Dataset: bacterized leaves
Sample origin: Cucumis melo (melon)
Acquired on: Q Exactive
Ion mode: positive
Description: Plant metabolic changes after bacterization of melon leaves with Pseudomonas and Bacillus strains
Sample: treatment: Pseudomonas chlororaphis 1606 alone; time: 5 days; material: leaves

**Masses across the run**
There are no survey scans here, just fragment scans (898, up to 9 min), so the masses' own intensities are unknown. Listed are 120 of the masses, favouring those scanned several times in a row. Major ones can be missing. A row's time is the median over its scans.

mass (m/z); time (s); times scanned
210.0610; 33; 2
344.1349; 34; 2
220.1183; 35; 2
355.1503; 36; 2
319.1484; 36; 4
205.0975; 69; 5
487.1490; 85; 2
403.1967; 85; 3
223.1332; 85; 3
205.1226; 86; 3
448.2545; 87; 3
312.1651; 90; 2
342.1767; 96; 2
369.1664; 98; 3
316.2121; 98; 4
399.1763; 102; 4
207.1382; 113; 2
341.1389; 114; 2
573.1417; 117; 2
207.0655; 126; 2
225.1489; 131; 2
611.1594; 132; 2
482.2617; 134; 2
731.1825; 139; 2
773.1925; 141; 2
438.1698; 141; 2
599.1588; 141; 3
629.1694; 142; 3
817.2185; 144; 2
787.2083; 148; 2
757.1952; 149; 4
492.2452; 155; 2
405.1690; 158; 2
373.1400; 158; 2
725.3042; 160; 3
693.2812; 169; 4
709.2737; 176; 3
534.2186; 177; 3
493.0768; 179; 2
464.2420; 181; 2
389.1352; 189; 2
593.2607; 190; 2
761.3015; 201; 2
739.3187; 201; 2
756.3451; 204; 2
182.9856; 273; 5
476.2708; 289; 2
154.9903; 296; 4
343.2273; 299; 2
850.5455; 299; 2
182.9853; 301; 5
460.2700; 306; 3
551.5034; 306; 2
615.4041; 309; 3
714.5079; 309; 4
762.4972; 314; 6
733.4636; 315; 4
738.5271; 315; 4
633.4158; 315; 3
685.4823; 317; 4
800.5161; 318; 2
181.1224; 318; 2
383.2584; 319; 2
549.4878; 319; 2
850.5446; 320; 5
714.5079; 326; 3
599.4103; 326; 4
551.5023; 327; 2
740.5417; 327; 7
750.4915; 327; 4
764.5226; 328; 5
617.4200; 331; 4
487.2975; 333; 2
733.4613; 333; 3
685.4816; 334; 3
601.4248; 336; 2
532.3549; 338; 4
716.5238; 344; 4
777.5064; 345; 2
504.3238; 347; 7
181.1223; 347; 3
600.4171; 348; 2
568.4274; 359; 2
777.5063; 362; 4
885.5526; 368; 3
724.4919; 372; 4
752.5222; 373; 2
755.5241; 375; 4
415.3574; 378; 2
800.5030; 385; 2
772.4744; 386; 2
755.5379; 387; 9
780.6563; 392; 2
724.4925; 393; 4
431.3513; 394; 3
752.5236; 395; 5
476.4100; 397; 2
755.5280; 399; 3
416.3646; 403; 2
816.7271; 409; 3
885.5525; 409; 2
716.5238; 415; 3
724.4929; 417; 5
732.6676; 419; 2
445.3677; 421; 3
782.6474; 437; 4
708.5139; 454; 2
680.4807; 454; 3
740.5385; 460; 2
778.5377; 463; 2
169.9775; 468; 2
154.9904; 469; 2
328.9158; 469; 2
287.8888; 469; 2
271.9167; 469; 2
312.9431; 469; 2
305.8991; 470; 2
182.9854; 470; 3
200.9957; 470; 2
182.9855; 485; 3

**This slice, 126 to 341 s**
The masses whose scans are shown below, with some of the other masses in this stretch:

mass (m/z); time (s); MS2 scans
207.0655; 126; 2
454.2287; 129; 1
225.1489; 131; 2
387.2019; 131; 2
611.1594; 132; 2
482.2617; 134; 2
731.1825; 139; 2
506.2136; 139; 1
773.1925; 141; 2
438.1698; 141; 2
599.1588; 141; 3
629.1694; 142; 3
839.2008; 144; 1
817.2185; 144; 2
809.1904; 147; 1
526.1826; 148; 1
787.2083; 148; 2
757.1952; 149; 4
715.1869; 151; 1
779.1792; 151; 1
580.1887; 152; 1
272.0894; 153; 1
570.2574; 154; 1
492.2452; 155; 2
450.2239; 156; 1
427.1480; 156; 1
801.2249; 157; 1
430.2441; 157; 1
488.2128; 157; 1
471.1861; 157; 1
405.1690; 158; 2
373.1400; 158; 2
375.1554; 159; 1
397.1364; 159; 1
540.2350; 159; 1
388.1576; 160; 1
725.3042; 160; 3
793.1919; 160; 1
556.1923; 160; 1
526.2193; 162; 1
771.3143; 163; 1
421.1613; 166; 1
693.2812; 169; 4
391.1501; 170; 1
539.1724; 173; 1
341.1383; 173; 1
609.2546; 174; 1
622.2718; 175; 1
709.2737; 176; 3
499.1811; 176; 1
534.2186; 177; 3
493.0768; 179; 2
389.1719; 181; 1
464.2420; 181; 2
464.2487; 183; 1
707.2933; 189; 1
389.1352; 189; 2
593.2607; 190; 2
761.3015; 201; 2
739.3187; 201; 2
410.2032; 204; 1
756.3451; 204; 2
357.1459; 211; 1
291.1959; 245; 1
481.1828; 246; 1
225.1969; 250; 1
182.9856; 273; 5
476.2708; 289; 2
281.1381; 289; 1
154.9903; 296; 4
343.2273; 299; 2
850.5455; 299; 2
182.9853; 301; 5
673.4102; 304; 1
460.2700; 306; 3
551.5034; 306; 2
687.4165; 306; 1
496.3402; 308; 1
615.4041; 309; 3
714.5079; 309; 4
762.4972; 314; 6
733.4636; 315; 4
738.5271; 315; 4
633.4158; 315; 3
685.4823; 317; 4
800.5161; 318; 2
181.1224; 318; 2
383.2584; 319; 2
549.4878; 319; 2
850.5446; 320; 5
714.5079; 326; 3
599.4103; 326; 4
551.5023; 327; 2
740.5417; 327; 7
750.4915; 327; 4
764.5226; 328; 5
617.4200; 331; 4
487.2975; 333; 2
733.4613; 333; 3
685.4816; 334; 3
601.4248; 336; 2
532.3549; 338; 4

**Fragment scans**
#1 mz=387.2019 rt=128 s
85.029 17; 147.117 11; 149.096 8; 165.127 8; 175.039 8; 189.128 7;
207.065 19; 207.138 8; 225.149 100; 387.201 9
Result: Likely formula C19H30O8 ([M+H]+, ion C19H31O8+). Confidence 0.98.
Annotated peaks: 85.029 C4H5O2+ | 147.117 C11H15+ | 149.096 C10H13O+ | 165.127 C11H17O+ | 175.039 C10H7O3+ | 189.128 C13H17O+ | 207.065 C11H11O4+ | 207.138 C13H19O2+ | 225.149 C13H21O3+ | 387.201 precursor
Structure candidates for C19H30O8 [M+H]+, most likely first: CC1=CC(=O)CC(C)(C)C1=CC(O)C(C)OC1OC(CO)C(O)C(O)C1O: 0.10 | none of these: 0.90

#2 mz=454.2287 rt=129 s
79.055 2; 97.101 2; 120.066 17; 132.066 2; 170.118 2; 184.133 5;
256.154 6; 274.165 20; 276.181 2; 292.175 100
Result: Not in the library, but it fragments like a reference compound (COc1ccc(NCC(O)C(O)C(OC2OC(CO)C(O)C(O)C2O)C(O)CO)cc1) offset by +4.0313 = +H4. Likely C19H35NO11, observed as [M+H]+. The link is tentative.
Annotated peaks: 170.118 C9H16NO2+ | 256.154 C13H22NO4+ | 274.165 C13H24NO5+ | 292.175 C13H26NO6+

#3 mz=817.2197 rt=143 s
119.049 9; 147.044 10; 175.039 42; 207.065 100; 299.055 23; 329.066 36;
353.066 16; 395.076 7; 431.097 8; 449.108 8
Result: Tentatively 7-O-(6-sinapoylglucosyl)isoorientin, COc1cc(C=CC(=O)OCC2OC(Oc3cc4oc(-c5ccc(O)c(O)c5)cc(=O)c4c(O)c3C3OC(CO)C(O)C(O)C3O)C(O)C(O)C2O)cc(OC)c1O or a related isomer (C38H40O20, [M+H]+). Confidence 0.53. Likely class: Flavonoids.
Annotated peaks: 119.049 C8H7O+ | 147.044 C9H7O2+ | 175.039 C10H7O3+ | 207.065 C11H11O4+ | 299.055 C16H11O6+ | 329.066 C17H13O7+ | 353.066 C19H13O7+ | 395.076 C21H15O8+ | 431.097 C21H19O10+ | 449.108 C21H21O11+
Structure candidates for C38H40O20 [M+H]+, most likely first: 7-O-(6-sinapoylglucosyl)isoorientin, COc1cc(C=CC(=O)OCC2OC(Oc3cc4oc(-c5ccc(O)c(O)c5)cc(=O)c4c(O)c3C3OC(CO)C(O)C(O)C3O)C(O)C(O)C2O)cc(OC)c1O: 0.27 | none of these: 0.73

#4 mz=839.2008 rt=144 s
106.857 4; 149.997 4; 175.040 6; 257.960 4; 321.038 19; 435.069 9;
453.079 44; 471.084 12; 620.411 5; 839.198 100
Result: Appears at about the same time as scan 3, and together they fit one molecule, C38H40O20, as [M+H]+ there and [M+Na]+ here. So this ion is probably C38H40NaO20+.
Annotated peaks: 175.040 C10H7O3+ | 321.038 C16H10NaO6+ | 435.069 C21H16NaO9+ | 453.079 C21H18NaO10+ | 471.084 C12H23O19+ | 839.198 precursor
Structure candidates for C38H40O20 [M+Na]+, most likely first: COc1cc(C=CC(=O)OCC2OC(OC3C(c4c(O)cc5oc(-c6ccc(O)c(O)c6)cc(=O)c5c4O)OC(CO)C(O)C3O)C(O)C(O)C2O)cc(OC)c1O (in silico): 0.14 | 7-O-(6-sinapoylglucosyl)isoorientin, COc1cc(C=CC(=O)OCC2OC(Oc3cc4oc(-c5ccc(O)c(O)c5)cc(=O)c4c(O)c3C3OC(CO)C(O)C(O)C3O)C(O)C(O)C2O)cc(OC)c1O: 0.13 | none of these: 0.73

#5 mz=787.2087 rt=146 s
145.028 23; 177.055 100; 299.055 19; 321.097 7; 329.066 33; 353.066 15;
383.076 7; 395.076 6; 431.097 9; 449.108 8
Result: COc1cc(C=CC(=O)OCC2OC(OC3C(c4c(O)cc5oc(-c6ccc(O)c(O)c6)cc(=O)c5c4O)OC(CO)C(O)C3O)C(O)C(O)C2O)ccc1O or a close isomer (C37H38O19, [M+H]+). Confidence 0.99. Likely class: Flavonoids.
Annotated peaks: 145.028 C9H5O2+ | 177.055 C10H9O3+ | 299.055 C16H11O6+ | 321.097 C16H17O7+ | 329.066 C17H13O7+ | 353.066 C19H13O7+ | 383.076 C20H15O8+ | 395.076 C21H15O8+ | 431.097 C21H19O10+ | 449.108 C21H21O11+
Structure candidates for C37H38O19 [M+H]+, most likely first: COc1cc(C=CC(=O)OCC2OC(OC3C(c4c(O)cc5oc(-c6ccc(O)c(O)c6)cc(=O)c5c4O)OC(CO)C(O)C3O)C(O)C(O)C2O)ccc1O: 0.19 | 7-O-(6-feruoylglucosyl)isoorientin, COc1cc(C=CC(=O)OCC2OC(Oc3cc4oc(-c5ccc(O)c(O)c5)cc(=O)c4c(O)c3C3OC(CO)C(O)C(O)C3O)C(O)C(O)C2O)ccc1O: 0.08 | none of these: 0.73

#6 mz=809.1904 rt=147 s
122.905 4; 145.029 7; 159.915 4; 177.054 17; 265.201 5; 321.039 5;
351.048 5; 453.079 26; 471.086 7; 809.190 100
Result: Comes out with scan 5, and the two masses fit one molecule, C37H38O19, as [M+H]+ there and [M+Na]+ here. So this ion is probably C37H38NaO19+.
Annotated peaks: 145.029 C9H5O2+ | 177.054 C10H9O3+ | 351.048 C17H12NaO7+ | 453.079 C21H18NaO10+ | 809.190 precursor
Structure candidates for C37H38O19 [M+Na]+, most likely first: COc1cc(C=CC(=O)OCC2OC(OC3C(c4c(O)cc5oc(-c6ccc(O)c(O)c6)cc(=O)c5c4O)OC(CO)C(O)C3O)C(O)C(O)C2O)ccc1O: 0.10 | none of these: 0.90

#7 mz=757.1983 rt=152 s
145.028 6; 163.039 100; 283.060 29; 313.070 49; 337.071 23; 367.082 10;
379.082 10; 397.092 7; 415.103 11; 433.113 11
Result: Tentatively O=C(C=Cc1ccc(O)c(O)c1)OCC1OC(OC2C(c3c(O)cc4oc(-c5ccc(O)cc5)cc(=O)c4c3O)OC(CO)C(O)C2O)C(O)C(O)C1O or a related isomer (C36H36O18, [M+H]+). Confidence 0.53. Likely class: Flavonoids.
Annotated peaks: 145.028 C9H5O2+ | 163.039 C9H7O3+ | 283.060 C16H11O5+ | 313.070 C17H13O6+ | 337.071 C19H13O6+ | 367.082 C20H15O7+ | 379.082 C21H15O7+ | 397.092 C21H17O8+ | 415.103 C21H19O9+ | 433.113 C21H21O10+
Structure candidates for C36H36O18 [M+H]+, most likely first: O=C(C=Cc1ccc(O)c(O)c1)OCC1OC(OC2C(c3c(O)cc4oc(-c5ccc(O)cc5)cc(=O)c4c3O)OC(CO)C(O)C2O)C(O)C(O)C1O: 0.23 | Isovitexin 7-O-(6'''-caffeoyl)-glucopyranoside, O=C(C=Cc1ccc(O)c(O)c1)OCC1OC(Oc2cc3oc(-c4ccc(O)cc4)cc(=O)c3c(O)c2C2OC(CO)C(O)C(O)C2O)C(O)C(O)C1O: 0.08 | none of these: 0.69

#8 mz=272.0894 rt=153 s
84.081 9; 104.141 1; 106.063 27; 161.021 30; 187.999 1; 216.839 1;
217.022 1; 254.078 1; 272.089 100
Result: Likely formula C13H15NO4 ([M+Na]+, ion C13H15NNaO4+). Confidence 0.78.
Annotated peaks: 84.081 C5H10N+ | 106.063 C5H9NNa+ | 161.021 C7H6NaO3+ | 254.078 C13H13NNaO3+ (H2O lost) | 272.089 precursor
Structure candidates for C13H15NO4 [M+Na]+, most likely first: 1-(3-hydroxybenzoyl)piperidine-2-carboxylic acid, O=C(O)C1CCCCN1C(=O)c1cccc(O)c1: 0.17 | none of these: 0.83

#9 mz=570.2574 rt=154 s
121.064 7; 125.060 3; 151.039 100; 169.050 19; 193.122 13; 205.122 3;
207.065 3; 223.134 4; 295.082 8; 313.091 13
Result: Likely formula C27H36O12 ([M+NH4]+, ion C27H40NO12+). Confidence 0.96. Likely class: Tannins.
Annotated peaks: 121.064 C8H9O+ | 151.039 C8H7O3+ | 169.050 C8H9O4+ | 193.122 C12H17O2+ | 295.082 C14H15O7+ | 313.091 C14H17O8+
Structure candidates for C27H36O12 [M+NH4]+, most likely first: COc1cc(C(=O)OCC2OC(OC(C)C=CC3(O)C4(C)COC3(C)CC(=O)C4)C(O)C(O)C2O)ccc1O (in silico): 0.20 | none of these: 0.80

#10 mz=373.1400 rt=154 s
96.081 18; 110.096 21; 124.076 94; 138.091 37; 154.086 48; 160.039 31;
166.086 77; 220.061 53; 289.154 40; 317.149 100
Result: Reads as metal adduct ion. Confidence 0.62.

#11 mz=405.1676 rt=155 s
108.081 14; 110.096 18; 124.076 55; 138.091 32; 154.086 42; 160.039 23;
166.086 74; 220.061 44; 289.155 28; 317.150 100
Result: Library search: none. Formula: undetermined. Fragments with one fitting formula: 154.086 C8H12NO2+, 138.091 C8H12NO+, 124.076 C7H10NO+, 110.096 C7H12N+, 108.081 C7H10N+.

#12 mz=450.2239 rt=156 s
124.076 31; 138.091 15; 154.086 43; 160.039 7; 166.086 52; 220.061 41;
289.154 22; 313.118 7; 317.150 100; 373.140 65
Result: Tentative composition C22H32N3O7+. Confidence 0.68.
Annotated peaks: 124.076 C7H10NO+ | 138.091 C8H12NO+ | 154.086 C8H12NO2+ | 160.039 C9H6NO2+ | 166.086 C9H12NO2+ | 220.061 C11H10NO4+ | 289.154 C16H21N2O3+ | 317.150 C17H21N2O4+ | 373.140 C19H21N2O6+

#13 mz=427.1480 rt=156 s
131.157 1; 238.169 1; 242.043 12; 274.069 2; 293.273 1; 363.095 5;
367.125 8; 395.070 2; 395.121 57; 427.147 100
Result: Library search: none. Formula candidates: C20H24N2NaO7+, score 0.54. If right, neutral C20H24N2O7, [M+Na]+. Under C20H24N2NaO7+: fragment formulas: 395.121 C19H20N2NaO6+, 367.125 C18H20N2NaO5+, 274.069 C12H13NNaO5+, 242.043 C11H9NNaO4+. Losses from the precursor: CH4O to 395.121, C2H4O2 to 367.125.

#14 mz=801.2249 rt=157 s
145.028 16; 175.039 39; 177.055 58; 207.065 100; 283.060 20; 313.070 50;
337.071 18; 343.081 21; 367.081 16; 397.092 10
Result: Tentatively 6'''-O-Sinapoylsaponarin, COc1cc(C=CC(=O)OCC2OC(Oc3cc4oc(-c5ccc(O)cc5)cc(=O)c4c(O)c3C3OC(CO)C(O)C(O)C3O)C(O)C(O)C2O)cc(OC)c1O or a related isomer (C38H40O19, [M+H]+). Confidence 0.52. Likely class: Flavonoids.
Annotated peaks: 145.028 C9H5O2+ | 175.039 C10H7O3+ | 177.055 C10H9O3+ | 207.065 C11H11O4+ | 283.060 C16H11O5+ | 313.070 C17H13O6+ | 337.071 C19H13O6+ | 343.081 C18H15O7+ | 367.081 C20H15O7+ | 397.092 C21H17O8+
Structure candidates for C38H40O19 [M+H]+, most likely first: 6'''-O-Sinapoylsaponarin, COc1cc(C=CC(=O)OCC2OC(Oc3cc4oc(-c5ccc(O)cc5)cc(=O)c4c(O)c3C3OC(CO)C(O)C(O)C3O)C(O)C(O)C2O)cc(OC)c1O: 0.15 | 2''-O-(6-sinapoylglucosyl)isovitexin, COc1cc(C=CC(=O)OCC2OC(OC3C(c4c(O)cc5oc(-c6ccc(O)cc6)cc(=O)c5c4O)OC(CO)C(O)C3O)C(O)C(O)C2O)cc(OC)c1O: 0.09 | none of these: 0.76

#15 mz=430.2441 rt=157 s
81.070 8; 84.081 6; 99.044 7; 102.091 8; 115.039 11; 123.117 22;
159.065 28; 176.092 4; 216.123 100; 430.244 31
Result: Likely COC(=O)CCC(=O)OCCN1C(C)(C)CC(OC(=O)CCC(=O)OC)CC1(C)C (C21H35NO8, [M+H]+). Confidence 0.78. Likely class: Carboxylic acids and derivatives.
Annotated peaks: 81.070 C6H9+ | 84.081 C5H10N+ tetrahydropyridinium (piperidine type) | 99.044 C5H7O2+ | 102.091 C5H12NO+ | 115.039 C5H7O3+ | 123.117 C9H15+ | 159.065 C7H11O4+ | 216.123 C10H18NO4+ | 430.244 precursor
Structure candidates for C21H35NO8 [M+H]+, most likely first: COC(=O)CCC(=O)OCCN1C(C)(C)CC(OC(=O)CCC(=O)OC)CC1(C)C: 0.78 | none of these: 0.22

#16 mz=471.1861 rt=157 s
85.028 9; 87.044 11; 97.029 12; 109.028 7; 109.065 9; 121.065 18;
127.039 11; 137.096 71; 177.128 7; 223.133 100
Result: Tentative composition C22H31O11+. Confidence 0.78.
Annotated peaks: 85.028 C4H5O2+ | 87.044 C4H7O2+ | 97.029 C5H5O2+ | 109.028 C6H5O2+ | 109.065 C7H9O+ | 121.065 C8H9O+ | 127.039 C6H7O3+ | 137.096 C9H13O+ | 177.128 C12H17O+ | 223.133 C13H19O3+

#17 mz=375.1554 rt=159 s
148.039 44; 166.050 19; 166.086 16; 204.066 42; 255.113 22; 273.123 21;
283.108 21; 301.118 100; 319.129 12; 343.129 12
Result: Likely formula C19H22N2O6 ([M+H]+, ion C19H23N2O6+). Confidence 0.86.
Annotated peaks: 148.039 C8H6NO2+ | 166.050 C8H8NO3+ | 166.086 C9H12NO2+ | 204.066 C11H10NO3+ | 255.113 C15H15N2O2+ | 273.123 C15H17N2O3+ | 283.108 C16H15N2O3+ (C3H8O3 lost) | 301.118 C16H17N2O4+ (C3H6O2 lost) | 319.129 C16H19N2O5+ (C3H4O lost) | 343.129 C18H19N2O5+ (CH4O lost)

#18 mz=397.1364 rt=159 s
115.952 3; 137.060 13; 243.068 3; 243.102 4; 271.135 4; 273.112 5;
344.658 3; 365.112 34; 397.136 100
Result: Comes out with scan 17, and the two masses fit one molecule, C19H22N2O6, as [M+H]+ there and [M+Na]+ here. The ion is then C19H22N2NaO6+.
Annotated peaks: 137.060 C8H9O2+ | 243.102 C15H15O3+ | 273.112 C16H17O4+ | 365.112 C18H18N2NaO5+ (CH4O lost) | 397.136 precursor

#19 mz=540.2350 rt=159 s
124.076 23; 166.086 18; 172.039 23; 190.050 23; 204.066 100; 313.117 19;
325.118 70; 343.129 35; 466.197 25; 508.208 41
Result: Tentative composition C28H34N3O8+. Confidence 0.66.
Annotated peaks: 124.076 C7H10NO+ | 166.086 C9H12NO2+ | 172.039 C10H6NO2+ | 190.050 C10H8NO3+ | 204.066 C11H10NO3+ | 313.117 C14H19NO7+• | 325.118 C18H17N2O4+ | 343.129 C18H19N2O5+ | 466.197 C25H28N3O6+ (C3H6O2 lost) | 508.208 C27H30N3O7+ (CH4O lost)

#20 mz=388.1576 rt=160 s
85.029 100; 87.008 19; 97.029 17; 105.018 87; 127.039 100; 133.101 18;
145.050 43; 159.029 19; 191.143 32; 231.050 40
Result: Composition C15H27NNaO9+; not identified further. This ion alone may not settle the call. Confidence 0.92.
Annotated peaks: 85.029 C4H5O2+ | 87.008 C3H3O3+ | 97.029 C5H5O2+ | 105.018 C3H5O4+ | 127.039 C6H7O3+ | 133.101 C10H13+ | 145.050 C6H9O4+ | 159.029 C6H7O5+ | 191.143 C13H19O+ | 231.050 C9H11O7+

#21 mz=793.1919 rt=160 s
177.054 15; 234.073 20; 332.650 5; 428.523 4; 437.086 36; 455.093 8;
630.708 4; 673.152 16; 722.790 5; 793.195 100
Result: Likely formula C37H38O18 ([M+Na]+, ion C37H38NaO18+). A better scan would help confirm this. Confidence 0.73.
Annotated peaks: 177.054 C10H9O3+ | 455.093 C21H20NaO10+ | 793.195 precursor
Structure candidates for C37H38O18 [M+Na]+, most likely first: 2''-O-(6-feruloylglucosyl)isovitexin, COc1cc(C=CC(=O)OCC2OC(OC3C(c4c(O)cc5oc(-c6ccc(O)cc6)cc(=O)c5c4O)OC(CO)C(O)C3O)C(O)C(O)C2O)ccc1O: 0.20 | 6'''-Feruloylsaponarin, COc1cc(C=CC(=O)OCC2OC(Oc3cc4oc(-c5ccc(O)cc5)cc(=O)c4c(O)c3C3OC(CO)C(O)C(O)C3O)C(O)C(O)C2O)ccc1O: 0.08 | none of these: 0.72

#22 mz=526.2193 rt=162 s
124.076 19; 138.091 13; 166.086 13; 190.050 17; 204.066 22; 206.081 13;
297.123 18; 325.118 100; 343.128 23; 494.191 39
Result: Likely formula C27H31N3O8 ([M+H]+, ion C27H32N3O8+). Confidence 0.79.
Annotated peaks: 124.076 C7H10NO+ | 138.091 C8H12NO+ | 166.086 C9H12NO2+ | 190.050 C10H8NO3+ | 204.066 C11H10NO3+ | 206.081 C11H12NO3+ | 297.123 C17H17N2O3+ | 325.118 C18H17N2O4+ | 343.128 C18H19N2O5+ | 494.191 C26H28N3O7+ (CH4O lost)

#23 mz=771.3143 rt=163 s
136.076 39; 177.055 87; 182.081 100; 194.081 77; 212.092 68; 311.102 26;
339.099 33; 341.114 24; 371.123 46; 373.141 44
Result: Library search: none. Formula: undetermined. Fragments with one fitting formula: 136.076 C8H10NO+. Often a marker: 136.076 (tyrosine immonium); isomers are possible.

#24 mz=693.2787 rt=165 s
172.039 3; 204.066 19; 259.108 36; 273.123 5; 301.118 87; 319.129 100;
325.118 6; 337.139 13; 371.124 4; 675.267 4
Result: Likely formula C35H40N4O11 ([M+H]+, ion C35H41N4O11+). Confidence 0.74. Likely class: Tetrapyrroles and derivatives.
Annotated peaks: 204.066 C11H10NO3+ | 259.108 C14H15N2O3+ | 273.123 C15H17N2O3+ | 301.118 C16H17N2O4+ | 319.129 C16H19N2O5+ | 325.118 C18H17N2O4+ | 337.139 C16H21N2O6+ | 675.267 C35H39N4O10+ (H2O lost)
Structure candidates for C35H40N4O11 [M+H]+, most likely first: COC(=O)C1C(=O)c2c([nH]c(Cc3[nH]c(C=O)c(C)c3CCO)c2C)C1c1[nH]c(C=C2NC(=O)C(C(O)CO)=C2CO)c(C)c1CCC(=O)O (in silico): 0.11 | none of these: 0.89

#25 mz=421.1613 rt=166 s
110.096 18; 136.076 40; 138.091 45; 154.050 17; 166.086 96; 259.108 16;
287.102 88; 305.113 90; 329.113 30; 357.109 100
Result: Likely formula C20H24N2O8 ([M+H]+, ion C20H25N2O8+). Confidence 0.77.
Annotated peaks: 110.096 C7H12N+ | 136.076 C8H10NO+ | 138.091 C8H12NO+ | 154.050 C7H8NO3+ | 166.086 C9H12NO2+ | 259.108 C14H15N2O3+ | 287.102 C15H15N2O4+ | 305.113 C15H17N2O5+ | 329.113 C17H17N2O5+ (C3H8O3 lost) | 357.109 C18H17N2O6+

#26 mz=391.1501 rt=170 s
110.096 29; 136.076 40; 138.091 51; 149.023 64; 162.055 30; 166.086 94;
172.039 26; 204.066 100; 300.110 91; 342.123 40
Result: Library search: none. Formula candidates: C19H23N2O7+, score 0.77. If right, neutral C19H22N2O7, [M+H]+. Under C19H23N2O7+: fragments: 204.066 C11H10NO3+, 172.039 C10H6NO2+, 166.086 C9H12NO2+, 162.055 C9H8NO2+, 149.023 C8H5O3+, 138.091 C8H12NO+, 136.076 C8H10NO+, 110.096 C7H12N+.

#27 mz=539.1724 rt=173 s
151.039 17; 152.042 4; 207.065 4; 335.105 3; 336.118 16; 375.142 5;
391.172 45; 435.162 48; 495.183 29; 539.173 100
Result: Likely formula C23H32O13 ([M+Na]+, ion C23H32NaO13+). This ion alone may not settle the call. Confidence 0.87.
Annotated peaks: 151.039 C8H7O3+ | 207.065 C11H11O4+ | 336.118 C15H21NaO7+• | 375.142 C18H24NaO7+ | 391.172 C19H28NaO7+ | 435.162 C20H28NaO9+ | 495.183 C22H32NaO11+ (CO2 lost) | 539.173 precursor

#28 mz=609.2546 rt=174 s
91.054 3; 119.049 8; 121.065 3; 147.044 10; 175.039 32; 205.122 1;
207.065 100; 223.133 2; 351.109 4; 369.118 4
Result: Likely formula C30H40O13 ([M+H]+, ion C30H41O13+). Confidence 0.76.
Annotated peaks: 119.049 C8H7O+ | 147.044 C9H7O2+ | 175.039 C10H7O3+ | 207.065 C11H11O4+ | 369.118 C17H21O9+

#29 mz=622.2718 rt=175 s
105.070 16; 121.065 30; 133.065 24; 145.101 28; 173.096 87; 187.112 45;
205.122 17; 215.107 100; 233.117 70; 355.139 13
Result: Tentative composition C27H44NO15+. Confidence 0.51.
Annotated peaks: 105.070 C8H9+ | 121.065 C8H9O+ | 133.065 C9H9O+ | 145.101 C11H13+ | 173.096 C12H13O+ | 187.112 C13H15O+ | 205.122 C13H17O2+ | 215.107 C14H15O2+ | 233.117 C14H17O3+ | 355.139 C17H23O8+

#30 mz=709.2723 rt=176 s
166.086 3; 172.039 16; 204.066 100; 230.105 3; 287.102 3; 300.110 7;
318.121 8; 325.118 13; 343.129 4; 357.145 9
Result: Tentative composition C35H41N4O12+. Confidence 0.58.
Annotated peaks: 172.039 C10H6NO2+ | 204.066 C11H10NO3+ | 325.118 C18H17N2O4+ | 357.145 C19H21N2O5+
Structure candidates for C35H40N4O12 [M+H]+, most likely first: COC(=O)C1C(=O)c2c([nH]c(Cc3[nH]c(C=O)c(C)c3CCO)c2C)C1c1[nH]c(CC2NC(=O)C(C(O)CO)=C2C(=O)O)c(C)c1CCC(=O)O (in silico): 0.12 | none of these: 0.88

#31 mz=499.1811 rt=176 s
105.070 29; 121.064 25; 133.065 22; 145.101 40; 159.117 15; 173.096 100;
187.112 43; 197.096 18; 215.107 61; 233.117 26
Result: Tentative composition C23H31O12+. Confidence 0.81.
Annotated peaks: 105.070 C8H9+ | 121.064 C8H9O+ | 133.065 C9H9O+ | 145.101 C11H13+ | 159.117 C12H15+ | 173.096 C12H13O+ | 187.112 C13H15O+ | 197.096 C14H13O+ | 215.107 C14H15O2+ | 233.117 C14H17O3+

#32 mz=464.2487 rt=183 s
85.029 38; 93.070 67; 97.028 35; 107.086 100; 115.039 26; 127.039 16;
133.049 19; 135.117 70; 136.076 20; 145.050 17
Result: Composition C21H38NO10+; not identified further. Confidence 1.00. Likely class: Prenol lipids.
Annotated peaks: 85.029 C4H5O2+ | 93.070 C7H9+ | 97.028 C5H5O2+ | 107.086 C8H11+ | 115.039 C5H7O3+ | 127.039 C6H7O3+ | 133.049 C5H9O4+ | 135.117 C10H15+ | 145.050 C6H9O4+

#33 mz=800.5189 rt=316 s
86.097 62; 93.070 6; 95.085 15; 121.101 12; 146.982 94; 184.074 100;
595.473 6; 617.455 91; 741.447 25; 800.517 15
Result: Composition C44H76NNaO8P+; not identified further. Confidence 0.97. Likely class: Glycerophospholipids.
Annotated peaks: 86.097 C5H12N+ | 93.070 C7H9+ | 95.085 C7H11+ | 121.101 C9H13+ | 146.982 C2H5NaO4P+ | 595.473 C39H63O4+ | 741.447 C41H67NaO8P+ (C3H9N lost) | 800.517 precursor

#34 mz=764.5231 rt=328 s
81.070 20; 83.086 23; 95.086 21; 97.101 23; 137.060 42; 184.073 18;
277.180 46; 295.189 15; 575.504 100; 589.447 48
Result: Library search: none. Formula: undetermined. Fragments with one fitting formula: 97.101 C7H13+, 95.086 C7H11+, 83.086 C6H11+, 81.070 C6H9+.

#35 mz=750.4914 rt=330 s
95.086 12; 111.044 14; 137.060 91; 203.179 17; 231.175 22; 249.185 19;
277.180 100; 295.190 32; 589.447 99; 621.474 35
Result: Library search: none. Formula candidates: C38H73NO11P+, score 0.34. Fragments with one fitting formula: 111.044 C6H7O2+, 95.086 C7H11+.

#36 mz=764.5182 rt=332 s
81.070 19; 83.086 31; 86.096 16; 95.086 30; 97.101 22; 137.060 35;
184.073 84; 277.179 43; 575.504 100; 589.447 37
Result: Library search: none. Formula: undetermined. Fragments with one fitting formula: 97.101 C7H13+, 95.086 C7H11+, 86.096 C5H12N+, 83.086 C6H11+, 81.070 C6H9+.

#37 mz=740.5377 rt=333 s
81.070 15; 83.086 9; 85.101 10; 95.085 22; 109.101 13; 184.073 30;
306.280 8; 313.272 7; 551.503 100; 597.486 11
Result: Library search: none. Formula: undetermined. Fragments with one fitting formula: 109.101 C8H13+, 95.085 C7H11+, 85.101 C6H13+, 83.086 C6H11+, 81.070 C6H9+.

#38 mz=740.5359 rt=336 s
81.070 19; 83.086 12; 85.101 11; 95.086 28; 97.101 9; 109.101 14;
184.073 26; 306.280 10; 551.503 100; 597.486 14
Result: Tentative composition C38H77NO10P+. The selected precursor is its M+2 isotope peak. Confidence 0.60.

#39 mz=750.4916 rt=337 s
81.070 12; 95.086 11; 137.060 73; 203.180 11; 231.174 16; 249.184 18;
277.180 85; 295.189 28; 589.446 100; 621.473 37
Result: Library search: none. Formula candidates: C38H73NO11P+, score 0.35. Fragments with one fitting formula: 95.086 C7H11+, 81.070 C6H9+.

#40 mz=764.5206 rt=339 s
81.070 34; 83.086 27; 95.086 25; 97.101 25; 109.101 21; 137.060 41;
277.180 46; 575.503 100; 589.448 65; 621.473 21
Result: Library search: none. Formula: undetermined. Fragments with one fitting formula: 137.060 C8H9O2+, 109.101 C8H13+, 97.101 C7H13+, 95.086 C7H11+, 83.086 C6H11+, 81.070 C6H9+.

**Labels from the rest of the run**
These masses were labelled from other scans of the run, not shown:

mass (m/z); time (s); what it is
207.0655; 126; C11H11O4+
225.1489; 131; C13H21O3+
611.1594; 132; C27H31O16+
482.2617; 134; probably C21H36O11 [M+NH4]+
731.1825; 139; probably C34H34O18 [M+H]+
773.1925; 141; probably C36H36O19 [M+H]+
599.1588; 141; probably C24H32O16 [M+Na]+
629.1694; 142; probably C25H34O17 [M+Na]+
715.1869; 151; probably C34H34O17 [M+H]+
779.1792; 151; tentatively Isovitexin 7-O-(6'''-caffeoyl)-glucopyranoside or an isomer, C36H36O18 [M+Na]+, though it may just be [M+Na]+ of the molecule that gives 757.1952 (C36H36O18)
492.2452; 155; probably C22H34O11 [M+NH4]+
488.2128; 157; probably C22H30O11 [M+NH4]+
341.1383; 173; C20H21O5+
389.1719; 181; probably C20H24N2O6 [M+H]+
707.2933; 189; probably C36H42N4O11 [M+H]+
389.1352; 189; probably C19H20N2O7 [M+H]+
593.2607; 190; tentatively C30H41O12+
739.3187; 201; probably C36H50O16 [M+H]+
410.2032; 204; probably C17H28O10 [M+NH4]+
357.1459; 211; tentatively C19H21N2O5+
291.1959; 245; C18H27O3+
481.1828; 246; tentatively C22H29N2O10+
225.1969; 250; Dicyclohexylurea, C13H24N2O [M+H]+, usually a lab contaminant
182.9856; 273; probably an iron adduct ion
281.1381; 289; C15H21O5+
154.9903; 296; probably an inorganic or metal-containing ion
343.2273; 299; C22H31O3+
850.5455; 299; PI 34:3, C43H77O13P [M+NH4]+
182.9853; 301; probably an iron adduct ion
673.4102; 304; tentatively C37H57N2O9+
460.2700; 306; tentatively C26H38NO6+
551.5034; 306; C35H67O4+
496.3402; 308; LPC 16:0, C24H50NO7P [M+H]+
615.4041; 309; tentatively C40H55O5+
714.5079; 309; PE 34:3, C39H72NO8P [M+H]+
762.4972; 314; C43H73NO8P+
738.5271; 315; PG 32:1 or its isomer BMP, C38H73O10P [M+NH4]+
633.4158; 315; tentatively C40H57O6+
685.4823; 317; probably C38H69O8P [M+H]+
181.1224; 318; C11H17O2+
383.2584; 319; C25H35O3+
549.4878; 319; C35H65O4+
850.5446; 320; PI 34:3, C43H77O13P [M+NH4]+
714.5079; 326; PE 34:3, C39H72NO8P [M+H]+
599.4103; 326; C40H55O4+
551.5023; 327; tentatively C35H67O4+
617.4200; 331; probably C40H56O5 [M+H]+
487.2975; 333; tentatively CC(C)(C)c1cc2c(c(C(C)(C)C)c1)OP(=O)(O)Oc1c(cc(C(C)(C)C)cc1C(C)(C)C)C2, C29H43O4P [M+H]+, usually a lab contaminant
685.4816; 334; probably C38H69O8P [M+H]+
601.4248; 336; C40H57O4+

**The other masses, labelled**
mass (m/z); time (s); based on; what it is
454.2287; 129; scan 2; probably C19H35NO11 [M+H]+
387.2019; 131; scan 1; probably C19H30O8 [M+H]+
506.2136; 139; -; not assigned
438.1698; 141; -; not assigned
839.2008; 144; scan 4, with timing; probably [M+Na]+ of the molecule that gives 817.2185 (tentatively 7-O-(6-sinapoylglucosyl)isoorientin or an isomer)
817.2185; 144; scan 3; tentatively 7-O-(6-sinapoylglucosyl)isoorientin or an isomer, C38H40O20 [M+H]+
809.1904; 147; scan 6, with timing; probably [M+Na]+ of the molecule that gives 787.2083 (C37H38O19)
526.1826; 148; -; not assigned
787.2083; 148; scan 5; COc1cc(C=CC(=O)OCC2OC(OC3C(c4c(O)cc5oc(-c6ccc(O)c(O)c6)cc(=O)c5c4O)OC(CO)C(O)C3O)C(O)C(O)C2O)ccc1O or an isomer, C37H38O19 [M+H]+
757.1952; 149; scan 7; tentatively O=C(C=Cc1ccc(O)c(O)c1)OCC1OC(OC2C(c3c(O)cc4oc(-c5ccc(O)cc5)cc(=O)c4c3O)OC(CO)C(O)C2O)C(O)C(O)C1O or an isomer, C36H36O18 [M+H]+
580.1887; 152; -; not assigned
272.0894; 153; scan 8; probably C13H15NO4 [M+Na]+
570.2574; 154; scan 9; probably C27H36O12 [M+NH4]+
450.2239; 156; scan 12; tentatively C22H32N3O7+
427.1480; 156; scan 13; not assigned
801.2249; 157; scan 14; tentatively 6'''-O-Sinapoylsaponarin or an isomer, C38H40O19 [M+H]+
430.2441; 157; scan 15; likely COC(=O)CCC(=O)OCCN1C(C)(C)CC(OC(=O)CCC(=O)OC)CC1(C)C, C21H35NO8 [M+H]+, usually a lab contaminant
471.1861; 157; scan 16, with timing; probably [M+H]+ of the molecule that gives 488.2128 (C22H30O11)
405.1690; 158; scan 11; not assigned
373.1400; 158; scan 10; probably a metal adduct ion
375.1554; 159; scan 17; probably C19H22N2O6 [M+H]+
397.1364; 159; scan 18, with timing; probably [M+Na]+ of the molecule that gives 375.1554 (C19H22N2O6)
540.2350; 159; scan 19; tentatively C28H34N3O8+
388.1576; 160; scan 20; probably C15H27NNaO9+
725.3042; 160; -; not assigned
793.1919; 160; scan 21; probably C37H38O18 [M+Na]+
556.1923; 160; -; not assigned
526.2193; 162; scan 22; probably C27H31N3O8 [M+H]+
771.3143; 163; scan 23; not assigned
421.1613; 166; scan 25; probably C20H24N2O8 [M+H]+
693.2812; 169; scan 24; probably C35H40N4O11 [M+H]+
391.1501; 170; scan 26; not assigned
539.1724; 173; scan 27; probably C23H32O13 [M+Na]+
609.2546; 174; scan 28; probably C30H40O13 [M+H]+
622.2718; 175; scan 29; tentatively C27H44NO15+
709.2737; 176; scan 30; tentatively C35H41N4O12+
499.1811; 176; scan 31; tentatively C23H31O12+
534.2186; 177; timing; probably [M+NH4]+ of the molecule that gives 539.1724 (C23H32O13)
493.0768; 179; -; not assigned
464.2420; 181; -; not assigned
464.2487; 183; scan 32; C21H38NO10+
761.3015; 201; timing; probably [M+Na]+ of the molecule that gives 739.3187 (C36H50O16)
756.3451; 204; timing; probably [M+NH4]+ of the molecule that gives 739.3187 (C36H50O16)
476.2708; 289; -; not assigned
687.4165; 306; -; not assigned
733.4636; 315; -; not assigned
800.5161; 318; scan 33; C44H76NNaO8P+
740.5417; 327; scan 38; perhaps an isotope peak of C38H77NO10P+
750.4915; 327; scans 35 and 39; not assigned
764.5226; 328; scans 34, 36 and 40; not assigned
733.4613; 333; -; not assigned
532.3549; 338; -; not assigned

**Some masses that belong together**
- At 144 s, 2 masses probably come from one molecule, tentatively 7-O-(6-sinapoylglucosyl)isoorientin or an isomer (C38H40O20): 817.2185 [M+H]+ and 839.2008 [M+Na]+.
- At 148 s, 2 masses probably come from one molecule, COc1cc(C=CC(=O)OCC2OC(OC3C(c4c(O)cc5oc(-c6ccc(O)c(O)c6)cc(=O)c5c4O)OC(CO)C(O)C3O)C(O)C(O)C2O)ccc1O or an isomer (C37H38O19): 787.2083 [M+H]+ and 809.1904 [M+Na]+.
- At 157 s, 2 masses probably come from one molecule, C22H30O11: 488.2128 [M+NH4]+ and 471.1861 [M+H]+.
- At 159 s, 2 masses probably come from one molecule, C19H22N2O6: 375.1554 [M+H]+ and 397.1364 [M+Na]+.
- At 173 s, 2 masses probably come from one molecule, C23H32O13: 539.1724 [M+Na]+ and 534.2186 [M+NH4]+.
- At 201 s, 3 masses probably come from one molecule, C36H50O16: 739.3187 [M+H]+, 761.3015 [M+Na]+ and 756.3451 [M+NH4]+.